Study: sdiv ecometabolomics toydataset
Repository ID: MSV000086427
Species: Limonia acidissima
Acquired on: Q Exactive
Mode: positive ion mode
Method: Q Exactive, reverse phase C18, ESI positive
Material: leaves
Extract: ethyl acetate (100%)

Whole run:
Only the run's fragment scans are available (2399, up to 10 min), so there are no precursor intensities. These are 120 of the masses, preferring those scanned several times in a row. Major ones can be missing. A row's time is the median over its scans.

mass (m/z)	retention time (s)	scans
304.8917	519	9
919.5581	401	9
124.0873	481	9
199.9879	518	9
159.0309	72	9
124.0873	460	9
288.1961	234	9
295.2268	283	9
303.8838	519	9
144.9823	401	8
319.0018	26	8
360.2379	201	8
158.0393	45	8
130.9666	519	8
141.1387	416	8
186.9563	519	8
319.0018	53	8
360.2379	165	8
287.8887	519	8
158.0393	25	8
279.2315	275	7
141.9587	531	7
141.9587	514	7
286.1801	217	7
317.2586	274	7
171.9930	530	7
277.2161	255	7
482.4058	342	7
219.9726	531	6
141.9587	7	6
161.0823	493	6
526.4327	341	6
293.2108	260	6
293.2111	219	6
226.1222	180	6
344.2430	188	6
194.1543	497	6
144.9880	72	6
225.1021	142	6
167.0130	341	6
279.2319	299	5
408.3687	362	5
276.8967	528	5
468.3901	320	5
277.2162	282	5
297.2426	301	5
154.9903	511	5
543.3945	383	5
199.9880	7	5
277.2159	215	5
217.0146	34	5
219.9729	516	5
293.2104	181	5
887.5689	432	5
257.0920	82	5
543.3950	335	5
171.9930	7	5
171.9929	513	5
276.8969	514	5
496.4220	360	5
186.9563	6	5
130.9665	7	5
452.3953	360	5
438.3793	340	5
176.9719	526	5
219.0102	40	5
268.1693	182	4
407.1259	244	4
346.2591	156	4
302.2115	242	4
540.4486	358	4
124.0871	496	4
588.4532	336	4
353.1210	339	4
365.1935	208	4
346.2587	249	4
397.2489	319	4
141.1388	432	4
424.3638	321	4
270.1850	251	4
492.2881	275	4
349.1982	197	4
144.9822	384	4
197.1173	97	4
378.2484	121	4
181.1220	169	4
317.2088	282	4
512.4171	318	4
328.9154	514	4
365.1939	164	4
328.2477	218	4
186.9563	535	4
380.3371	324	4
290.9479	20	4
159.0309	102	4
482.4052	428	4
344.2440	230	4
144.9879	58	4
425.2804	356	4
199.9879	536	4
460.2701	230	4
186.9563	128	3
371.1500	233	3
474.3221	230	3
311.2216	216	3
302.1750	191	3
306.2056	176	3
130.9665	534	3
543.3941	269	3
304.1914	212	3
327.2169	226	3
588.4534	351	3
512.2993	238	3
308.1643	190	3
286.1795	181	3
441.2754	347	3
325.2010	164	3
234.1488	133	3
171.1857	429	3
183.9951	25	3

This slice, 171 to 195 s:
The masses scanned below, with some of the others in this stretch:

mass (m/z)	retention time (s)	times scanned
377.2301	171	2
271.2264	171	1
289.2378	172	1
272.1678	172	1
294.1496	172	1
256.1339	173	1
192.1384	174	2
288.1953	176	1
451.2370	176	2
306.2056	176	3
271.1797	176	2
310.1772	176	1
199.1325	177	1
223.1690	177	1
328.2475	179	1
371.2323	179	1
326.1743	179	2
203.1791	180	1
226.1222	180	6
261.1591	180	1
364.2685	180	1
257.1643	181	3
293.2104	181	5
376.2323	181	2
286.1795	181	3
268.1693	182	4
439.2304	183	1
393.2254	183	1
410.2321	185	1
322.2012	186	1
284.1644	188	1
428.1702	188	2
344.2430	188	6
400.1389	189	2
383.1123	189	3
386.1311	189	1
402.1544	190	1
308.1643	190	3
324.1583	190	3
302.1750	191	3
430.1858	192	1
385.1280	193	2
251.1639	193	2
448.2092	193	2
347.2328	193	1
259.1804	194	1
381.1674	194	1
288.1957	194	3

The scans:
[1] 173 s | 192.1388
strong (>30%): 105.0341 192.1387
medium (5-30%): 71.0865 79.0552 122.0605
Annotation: C12H18NO+; most likely C12H17NO as [M+H]+. No structure assigned. (p = 0.93).
Annotated peaks:
192.1387 C12H18NO+ precursor
122.0605 C7H8NO+ loss of C5H10
105.0341 C7H5O+ loss of C5H13N
79.0552 C6H7+
71.0865 C5H11+

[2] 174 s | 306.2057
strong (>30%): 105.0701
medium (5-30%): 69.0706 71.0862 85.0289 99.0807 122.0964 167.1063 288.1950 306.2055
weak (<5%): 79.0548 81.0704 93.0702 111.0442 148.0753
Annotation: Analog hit: 3-hydroxydecanoyl phenethylamine | CCCCCCCC(O)CC(=O)NCCc1ccccc1 | [M+H]+ | delta +13.9793 | +O -H2. Likely C18H27NO3, observed as [M+H]+. Likely change: CH2 oxidized to a carbonyl. The scaffold is a hypothesis.
Annotated peaks:
306.2055 C18H28NO3+ precursor
288.1950 C18H26NO2+ loss of H2O
167.1063 C10H15O2+
148.0753 C9H10NO+
122.0964 C8H12N+
111.0442 C6H7O2+
105.0701 C8H9+
99.0807 C6H11O+
93.0702 C7H9+
81.0704 C6H9+
79.0548 C6H7+
71.0862 C5H11+
69.0706 C5H9+

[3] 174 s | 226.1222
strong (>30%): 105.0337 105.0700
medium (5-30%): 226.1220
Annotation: Ion formula C15H16NO+; adduct and structure open. (p = 1.00).
Annotated peaks:
226.1220 C15H16NO+ precursor
105.0700 C8H9+
105.0337 C7H5O+

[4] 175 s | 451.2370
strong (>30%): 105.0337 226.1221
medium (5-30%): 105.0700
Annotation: Possibly a dimer of the ion at 226.1221. Low-mass fragments fit 105.0700 C8H9+. Formula candidates: C30H31N2O2+, score 0.16. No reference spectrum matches.

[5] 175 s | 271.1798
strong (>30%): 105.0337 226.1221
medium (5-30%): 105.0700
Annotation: C17H23N2O+; most likely C17H22N2O as [M+H]+. No structure assigned. (p = 0.78).
Annotated peaks:
226.1221 C15H16NO+ loss of C2H7N
105.0700 C8H9+
105.0337 C7H5O+

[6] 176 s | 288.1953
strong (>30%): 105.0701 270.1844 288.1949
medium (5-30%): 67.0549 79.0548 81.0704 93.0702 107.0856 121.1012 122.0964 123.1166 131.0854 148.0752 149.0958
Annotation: Comes out with scan 2, and together they fit one molecule, C18H27NO3, as [M+H]+ there and [M+H-H2O]+ here. That would make the ion C18H26NO2+.
Annotated peaks:
288.1949 C18H26NO2+ precursor
270.1844 C18H24NO+ loss of H2O
149.0958 C10H13O+
148.0752 C9H10NO+
131.0854 C10H11+
122.0964 C8H12N+
107.0856 C8H11+
105.0701 C8H9+
93.0702 C7H9+
81.0704 C6H9+
79.0548 C6H7+
67.0549 C5H7+

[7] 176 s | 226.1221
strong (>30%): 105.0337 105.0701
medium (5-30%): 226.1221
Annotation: Ion formula C15H16NO+; adduct and structure open. (p = 1.00). Class: Benzene and substituted derivatives.
Annotated peaks:
226.1221 C15H16NO+ precursor
105.0701 C8H9+
105.0337 C7H5O+

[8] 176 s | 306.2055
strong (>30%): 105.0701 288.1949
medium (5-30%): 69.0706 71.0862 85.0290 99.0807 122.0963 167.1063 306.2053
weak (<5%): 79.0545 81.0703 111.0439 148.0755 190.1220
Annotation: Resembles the [M+H]+ spectrum of 3-hydroxydecanoyl phenethylamine (CCCCCCCC(O)CC(=O)NCCc1ccccc1, m/z 292.2271); the precursor differs by +O -H2. Formula C18H27NO3, [M+H]+. Most simply CH2 oxidized to a carbonyl, position undetermined. The formula is firmer than the structure.
Annotated peaks:
306.2053 C18H28NO3+ precursor
288.1949 C18H26NO2+ loss of H2O
190.1220 C12H16NO+
167.1063 C10H15O2+
148.0755 C9H10NO+
122.0963 C8H12N+
111.0439 C6H7O2+
105.0701 C8H9+
99.0807 C6H11O+
81.0703 C6H9+
79.0545 C6H7+
71.0862 C5H11+
69.0706 C5H9+

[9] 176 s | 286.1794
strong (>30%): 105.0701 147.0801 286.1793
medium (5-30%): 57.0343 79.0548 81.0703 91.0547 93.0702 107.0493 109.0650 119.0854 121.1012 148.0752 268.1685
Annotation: Level 3: related to FA 9:2;O amide of phenethylamine, with +C (+12.0000 Da). Ion C18H24NO2+, neutral C18H23NO2. Treat the relationship as a lead only.
Annotated peaks:
286.1793 C18H24NO2+ precursor
148.0752 C9H10NO+
147.0801 C10H11O+
121.1012 C9H13+
119.0854 C9H11+
109.0650 C7H9O+
105.0701 C8H9+
93.0702 C7H9+
91.0547 C7H7+
81.0703 C6H9+
79.0548 C6H7+
57.0343 C3H5O+

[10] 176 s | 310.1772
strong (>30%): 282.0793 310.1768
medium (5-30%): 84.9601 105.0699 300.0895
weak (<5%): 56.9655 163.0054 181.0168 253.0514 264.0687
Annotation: Ion formula C18H25NNaO2+; adduct and structure open. Another ion of the same compound would help confirm this.

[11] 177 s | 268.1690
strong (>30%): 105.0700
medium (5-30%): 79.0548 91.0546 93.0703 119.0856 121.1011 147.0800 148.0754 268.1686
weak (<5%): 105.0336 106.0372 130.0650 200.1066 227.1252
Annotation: C18H22NO+; most likely C18H21NO as [M+H]+. No structure assigned. (p = 0.91). Class: Fatty Acyls.
Annotated peaks:
268.1686 C18H22NO+ precursor
148.0754 C9H10NO+
147.0800 C10H11O+
130.0650 C9H8N+
121.1011 C9H13+
119.0856 C9H11+
105.0700 C8H9+
105.0336 C7H5O+
93.0703 C7H9+
91.0546 C7H7+
79.0548 C6H7+

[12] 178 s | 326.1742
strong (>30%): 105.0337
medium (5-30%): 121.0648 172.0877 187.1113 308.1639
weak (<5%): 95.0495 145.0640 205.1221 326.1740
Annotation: Ion formula C20H24NO3+; adduct and structure open. (p = 1.00).
Annotated peaks:
326.1740 C20H24NO3+ precursor
308.1639 C20H22NO2+ loss of H2O
187.1113 C13H15O+
121.0648 C8H9O+
105.0337 C7H5O+

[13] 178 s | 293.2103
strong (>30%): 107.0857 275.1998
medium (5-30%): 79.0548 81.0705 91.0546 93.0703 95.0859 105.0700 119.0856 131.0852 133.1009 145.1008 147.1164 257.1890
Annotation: Ion formula C18H29O3+; adduct and structure open. (p = 1.00). Class: Fatty Acyls.
Annotated peaks:
275.1998 C18H27O2+ loss of H2O
257.1890 C18H25O+ loss of 2 H2O
147.1164 C11H15+
145.1008 C11H13+
133.1009 C10H13+
131.0852 C10H11+
119.0856 C9H11+
107.0857 C8H11+
105.0700 C8H9+
95.0859 C7H11+
93.0703 C7H9+
91.0546 C7H7+
81.0705 C6H9+
79.0548 C6H7+

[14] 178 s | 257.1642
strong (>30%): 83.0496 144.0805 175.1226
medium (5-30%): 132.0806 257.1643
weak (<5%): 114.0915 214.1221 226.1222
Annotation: C16H21N2O+; most likely C16H20N2O as [M+H]+. No structure assigned. (p = 1.00).
Candidates for C16H20N2O [M+H]+, with the chance of each:
CC(C)=CC(=O)N(C)CCc1c[nH]c2ccccc12 (in silico) (0.16)
other (0.84)
Annotated peaks:
257.1643 C16H21N2O+ precursor
226.1222 C15H16NO+ loss of CH5N
175.1226 C11H15N2+ loss of C5H6O
144.0805 C10H10N+
132.0806 C9H10N+
83.0496 C5H7O+

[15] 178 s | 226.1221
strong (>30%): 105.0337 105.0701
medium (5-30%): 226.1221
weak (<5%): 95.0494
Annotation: Ion formula C15H16NO+; adduct and structure open. (p = 1.00). Class: Benzene and substituted derivatives.
Annotated peaks:
226.1221 C15H16NO+ precursor
105.0701 C8H9+
105.0337 C7H5O+

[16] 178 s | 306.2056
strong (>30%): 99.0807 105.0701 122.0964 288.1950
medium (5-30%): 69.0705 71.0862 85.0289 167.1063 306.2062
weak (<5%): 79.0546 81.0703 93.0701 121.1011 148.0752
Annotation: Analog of 3-hydroxydecanoyl phenethylamine (CCCCCCCC(O)CC(=O)NCCc1ccccc1); mass difference +13.9793, +O -H2. That gives C18H27NO3 ([M+H]+). Likely change: CH2 oxidized to a carbonyl. Treat the relationship as a lead only.
Annotated peaks:
306.2062 C18H28NO3+ precursor
288.1950 C18H26NO2+ loss of H2O
167.1063 C10H15O2+
148.0752 C9H10NO+
122.0964 C8H12N+
105.0701 C8H9+
99.0807 C6H11O+
93.0701 C7H9+
81.0703 C6H9+
79.0546 C6H7+
71.0862 C5H11+
69.0705 C5H9+

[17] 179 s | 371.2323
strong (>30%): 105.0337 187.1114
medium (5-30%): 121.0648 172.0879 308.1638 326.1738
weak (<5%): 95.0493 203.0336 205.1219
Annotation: Tentative composition C22H31N2O3+. (p = 0.82).
Annotated peaks:
326.1738 C20H24NO3+ loss of C2H7N
308.1638 C20H22NO2+
187.1114 C13H15O+
121.0648 C8H9O+
105.0337 C7H5O+

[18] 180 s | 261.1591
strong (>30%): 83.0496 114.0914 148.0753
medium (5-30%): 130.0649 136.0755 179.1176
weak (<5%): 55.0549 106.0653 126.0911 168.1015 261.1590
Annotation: Tentative composition C15H21N2O2+. (p = 0.80).
Annotated peaks:
261.1590 C15H21N2O2+ precursor
179.1176 C10H15N2O+ loss of C5H6O
168.1015 C9H14NO2+ loss of C6H7N
148.0753 C9H10NO+
136.0755 C8H10NO+
130.0649 C9H8N+
114.0914 C6H12NO+
83.0496 C5H7O+
55.0549 C4H7+

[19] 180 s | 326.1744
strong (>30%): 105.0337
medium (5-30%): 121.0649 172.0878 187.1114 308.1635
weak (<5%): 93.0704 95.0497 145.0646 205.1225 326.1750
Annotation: Ion formula C20H24NO3+; adduct and structure open. (p = 1.00).
Annotated peaks:
326.1750 C20H24NO3+ precursor
308.1635 C20H22NO2+ loss of H2O
187.1114 C13H15O+
121.0649 C8H9O+
105.0337 C7H5O+
95.0497 C6H7O+

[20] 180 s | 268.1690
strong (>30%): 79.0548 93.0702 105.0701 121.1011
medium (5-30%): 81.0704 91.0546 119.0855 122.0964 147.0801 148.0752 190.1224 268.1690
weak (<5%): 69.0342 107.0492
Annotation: Ion formula C18H22NO+; adduct and structure open. (p = 0.96).
Annotated peaks:
268.1690 C18H22NO+ precursor
190.1224 C12H16NO+ loss of C6H6
148.0752 C9H10NO+
147.0801 C10H11O+
122.0964 C8H12N+
121.1011 C9H13+
119.0855 C9H11+
105.0701 C8H9+
93.0702 C7H9+
91.0546 C7H7+
81.0704 C6H9+
79.0548 C6H7+

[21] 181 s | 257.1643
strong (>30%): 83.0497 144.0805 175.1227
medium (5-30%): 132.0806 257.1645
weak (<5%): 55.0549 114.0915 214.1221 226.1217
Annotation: C16H21N2O+; most likely C16H20N2O as [M+H]+. No structure assigned. (p = 1.00). Class: Indoles and derivatives.
Candidates for C16H20N2O [M+H]+, with the chance of each:
CC(C)=CC(=O)N(C)CCc1c[nH]c2ccccc12 (in silico) (0.16)
other (0.84)
Annotated peaks:
257.1645 C16H21N2O+ precursor
175.1227 C11H15N2+ loss of C5H6O
144.0805 C10H10N+
132.0806 C9H10N+
83.0497 C5H7O+

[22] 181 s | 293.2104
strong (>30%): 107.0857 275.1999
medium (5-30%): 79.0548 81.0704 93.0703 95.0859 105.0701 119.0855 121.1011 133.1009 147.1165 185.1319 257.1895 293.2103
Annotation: Ion formula C18H29O3+; adduct and structure open. (p = 1.00). Class: Fatty Acyls.
Annotated peaks:
293.2103 C18H29O3+ precursor
275.1999 C18H27O2+ loss of H2O
257.1895 C18H25O+ loss of 2 H2O
147.1165 C11H15+
133.1009 C10H13+
121.1011 C9H13+
119.0855 C9H11+
107.0857 C8H11+
105.0701 C8H9+
95.0859 C7H11+
93.0703 C7H9+
81.0704 C6H9+
79.0548 C6H7+

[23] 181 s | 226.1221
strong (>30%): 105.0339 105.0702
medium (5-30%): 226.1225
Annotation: Ion formula C15H16NO+; adduct and structure open. (p = 1.00). Class: Benzene and substituted derivatives.
Annotated peaks:
226.1225 C15H16NO+ precursor
105.0702 C8H9+
105.0339 C7H5O+

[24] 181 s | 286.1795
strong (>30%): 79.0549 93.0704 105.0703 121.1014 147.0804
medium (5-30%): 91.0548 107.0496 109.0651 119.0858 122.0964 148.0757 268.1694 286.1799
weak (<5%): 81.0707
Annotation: C18H24NO2+; most likely C18H23NO2 as [M+H]+. No structure assigned. (p = 0.85).
Annotated peaks:
286.1799 C18H24NO2+ precursor
268.1694 C18H22NO+ loss of H2O
148.0757 C9H10NO+
147.0804 C10H11O+
122.0964 C8H12N+
121.1014 C9H13+
119.0858 C9H11+
109.0651 C7H9O+
107.0496 C7H7O+
105.0703 C8H9+
93.0704 C7H9+
91.0548 C7H7+
81.0707 C6H9+
79.0549 C6H7+

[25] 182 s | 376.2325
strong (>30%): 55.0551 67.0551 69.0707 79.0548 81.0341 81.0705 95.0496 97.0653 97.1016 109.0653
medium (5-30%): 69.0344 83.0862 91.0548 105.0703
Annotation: C18H34NO7+; most likely C18H30O7 as [M+NH4]+. No structure assigned. (p = 0.94).
Annotated peaks:
109.0653 C7H9O+
105.0703 C8H9+
97.1016 C7H13+
97.0653 C6H9O+
95.0496 C6H7O+
91.0548 C7H7+
83.0862 C6H11+
81.0705 C6H9+
81.0341 C5H5O+
79.0548 C6H7+
69.0707 C5H9+
69.0344 C4H5O+
67.0551 C5H7+
55.0551 C4H7+

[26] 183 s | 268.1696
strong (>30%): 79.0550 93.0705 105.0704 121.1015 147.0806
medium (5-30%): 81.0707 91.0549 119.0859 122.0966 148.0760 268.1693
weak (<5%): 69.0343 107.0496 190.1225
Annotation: Elutes with scan 24, and together they fit one molecule, C18H23NO2, as [M+H]+ there and [M+H-H2O]+ here. The ion is then C18H22NO+.
Annotated peaks:
268.1693 C18H22NO+ precursor
190.1225 C12H16NO+ loss of C6H6
148.0760 C9H10NO+
147.0806 C10H11O+
122.0966 C8H12N+
121.1015 C9H13+
119.0859 C9H11+
107.0496 C7H7O+
105.0704 C8H9+
93.0705 C7H9+
91.0549 C7H7+
81.0707 C6H9+
79.0550 C6H7+
69.0343 C4H5O+

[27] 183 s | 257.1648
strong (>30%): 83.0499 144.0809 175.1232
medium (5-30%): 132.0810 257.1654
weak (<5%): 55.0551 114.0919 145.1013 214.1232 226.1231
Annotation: C16H21N2O+; most likely C16H20N2O as [M+H]+. No structure assigned. (p = 0.99).
Candidates for C16H20N2O [M+H]+, with the chance of each:
CC(C)=CC(=O)N(C)CCc1c[nH]c2ccccc12 (in silico) (0.16)
other (0.84)
Annotated peaks:
257.1654 C16H21N2O+ precursor
226.1231 C15H16NO+ loss of CH5N
175.1232 C11H15N2+ loss of C5H6O
144.0809 C10H10N+
132.0810 C9H10N+
83.0499 C5H7O+

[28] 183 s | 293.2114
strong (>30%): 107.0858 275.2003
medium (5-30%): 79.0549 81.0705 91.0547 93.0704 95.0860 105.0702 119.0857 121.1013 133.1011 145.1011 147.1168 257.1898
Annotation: Ion formula C18H29O3+; adduct and structure open. (p = 1.00). Class: Fatty Acyls.
Annotated peaks:
275.2003 C18H27O2+ loss of H2O
257.1898 C18H25O+ loss of 2 H2O
147.1168 C11H15+
145.1011 C11H13+
133.1011 C10H13+
121.1013 C9H13+
119.0857 C9H11+
107.0858 C8H11+
105.0702 C8H9+
95.0860 C7H11+
93.0704 C7H9+
91.0547 C7H7+
81.0705 C6H9+
79.0549 C6H7+

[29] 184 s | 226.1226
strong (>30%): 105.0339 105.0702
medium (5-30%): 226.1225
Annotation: Ion formula C15H16NO+; adduct and structure open. (p = 1.00).
Annotated peaks:
226.1225 C15H16NO+ precursor
105.0702 C8H9+
105.0339 C7H5O+

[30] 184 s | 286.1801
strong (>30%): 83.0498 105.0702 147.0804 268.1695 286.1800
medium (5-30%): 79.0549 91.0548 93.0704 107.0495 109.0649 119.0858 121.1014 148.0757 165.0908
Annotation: C18H24NO2+; most likely C18H23NO2 as [M+H]+. No structure assigned. (p = 0.85).
Annotated peaks:
286.1800 C18H24NO2+ precursor
268.1695 C18H22NO+ loss of H2O
165.0908 C10H13O2+
148.0757 C9H10NO+
147.0804 C10H11O+
121.1014 C9H13+
119.0858 C9H11+
109.0649 C7H9O+
107.0495 C7H7O+
105.0702 C8H9+
93.0704 C7H9+
91.0548 C7H7+
83.0498 C5H7O+
79.0549 C6H7+

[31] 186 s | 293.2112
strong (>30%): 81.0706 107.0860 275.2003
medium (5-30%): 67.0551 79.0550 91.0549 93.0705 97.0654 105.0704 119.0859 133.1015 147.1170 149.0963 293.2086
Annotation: Ion formula C18H29O3+; adduct and structure open. (p = 1.00).
Annotated peaks:
293.2086 C18H29O3+ precursor
275.2003 C18H27O2+ loss of H2O
149.0963 C10H13O+
147.1170 C11H15+
133.1015 C10H13+
119.0859 C9H11+
107.0860 C8H11+
105.0704 C8H9+
97.0654 C6H9O+
93.0705 C7H9+
91.0549 C7H7+
81.0706 C6H9+
79.0550 C6H7+
67.0551 C5H7+

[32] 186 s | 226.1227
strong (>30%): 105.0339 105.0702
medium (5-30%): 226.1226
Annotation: Ion formula C15H16NO+; adduct and structure open. (p = 1.00). Class: Benzene and substituted derivatives.
Annotated peaks:
226.1226 C15H16NO+ precursor
105.0702 C8H9+
105.0339 C7H5O+

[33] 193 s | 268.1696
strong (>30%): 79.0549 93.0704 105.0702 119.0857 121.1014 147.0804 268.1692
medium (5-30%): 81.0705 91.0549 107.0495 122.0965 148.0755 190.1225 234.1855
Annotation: Comes out with scan 24, and together they fit one molecule, C18H23NO2, as [M+H]+ there and [M+H-H2O]+ here. The ion is then C18H22NO+.
Annotated peaks:
268.1692 C18H22NO+ precursor
190.1225 C12H16NO+ loss of C6H6
148.0755 C9H10NO+
147.0804 C10H11O+
122.0965 C8H12N+
121.1014 C9H13+
119.0857 C9H11+
107.0495 C7H7O+
105.0702 C8H9+
93.0704 C7H9+
91.0549 C7H7+
81.0705 C6H9+
79.0549 C6H7+

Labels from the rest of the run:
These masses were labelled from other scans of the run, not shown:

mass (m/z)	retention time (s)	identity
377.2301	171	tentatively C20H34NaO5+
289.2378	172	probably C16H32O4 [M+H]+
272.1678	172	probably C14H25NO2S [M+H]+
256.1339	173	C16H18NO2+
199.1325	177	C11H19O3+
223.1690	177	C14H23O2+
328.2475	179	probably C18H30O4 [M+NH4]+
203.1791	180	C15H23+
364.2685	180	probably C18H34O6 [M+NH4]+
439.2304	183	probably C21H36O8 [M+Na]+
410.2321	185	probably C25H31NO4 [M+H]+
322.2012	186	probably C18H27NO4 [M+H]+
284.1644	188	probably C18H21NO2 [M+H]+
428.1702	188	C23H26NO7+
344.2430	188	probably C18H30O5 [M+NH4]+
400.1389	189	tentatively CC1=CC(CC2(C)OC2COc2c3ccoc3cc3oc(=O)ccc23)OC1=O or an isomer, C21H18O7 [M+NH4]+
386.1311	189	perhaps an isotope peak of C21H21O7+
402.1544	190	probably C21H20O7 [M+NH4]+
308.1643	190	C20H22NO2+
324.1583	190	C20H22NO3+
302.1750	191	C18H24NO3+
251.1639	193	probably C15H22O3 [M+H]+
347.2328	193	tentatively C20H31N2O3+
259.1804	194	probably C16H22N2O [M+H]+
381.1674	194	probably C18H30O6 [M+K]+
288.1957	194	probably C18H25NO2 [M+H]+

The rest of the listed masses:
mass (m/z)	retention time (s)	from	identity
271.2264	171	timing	probably [M+H-H2O]+ of the molecule that gives 289.2378 (C16H32O4)
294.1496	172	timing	probably [M+Na]+ of the molecule that gives 272.1678 (C14H25NO2S)
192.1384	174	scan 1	probably C12H17NO [M+H]+
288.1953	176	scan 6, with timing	probably [M+H-H2O]+ of the molecule that gives 306.2056 (C18H27NO3)
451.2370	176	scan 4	unassigned
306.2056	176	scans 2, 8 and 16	probably C18H27NO3 [M+H]+
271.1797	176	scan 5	probably C17H22N2O [M+H]+
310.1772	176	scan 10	probably C18H25NNaO2+
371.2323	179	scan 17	tentatively C22H31N2O3+
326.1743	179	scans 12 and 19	C20H24NO3+
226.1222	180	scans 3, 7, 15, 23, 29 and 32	C15H16NO+
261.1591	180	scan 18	tentatively C15H21N2O2+
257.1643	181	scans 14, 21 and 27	probably C16H20N2O [M+H]+
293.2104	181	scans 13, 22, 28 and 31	C18H29O3+
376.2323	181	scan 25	probably C18H30O7 [M+NH4]+
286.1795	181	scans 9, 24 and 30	probably C18H23NO2 [M+H]+
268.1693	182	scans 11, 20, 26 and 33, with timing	probably [M+H-H2O]+ of the molecule that gives 286.1795 (C18H23NO2)
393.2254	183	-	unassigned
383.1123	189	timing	probably [M+H]+ of the molecule that gives 400.1389 (C21H18O7)
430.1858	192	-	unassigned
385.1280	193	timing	probably [M+H]+ of the molecule that gives 402.1544 (C21H20O7)
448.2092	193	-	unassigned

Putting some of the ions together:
- At 172 s, 2 masses probably come from one molecule, C16H32O4: 289.2378 [M+H]+ and 271.2264 [M+H-H2O]+.
- At 172 s, 2 masses probably come from one molecule, C14H25NO2S: 272.1678 [M+H]+ and 294.1496 [M+Na]+.
- At 176 s, 2 masses probably come from one molecule, C18H27NO3: 306.2056 [M+H]+ and 288.1953 [M+H-H2O]+.
- At 181 s, 2 masses probably come from one molecule, C18H23NO2: 286.1795 [M+H]+ and 268.1693 [M+H-H2O]+.
- At 189 s, 2 masses probably come from one molecule, tentatively CC1=CC(CC2(C)OC2COc2c3ccoc3cc3oc(=O)ccc23)OC1=O or an isomer (C21H18O7): 400.1389 [M+NH4]+ and 383.1123 [M+H]+.
- At 190 s, 2 masses probably come from one molecule, C21H20O7: 402.1544 [M+NH4]+ and 385.1280 [M+H]+.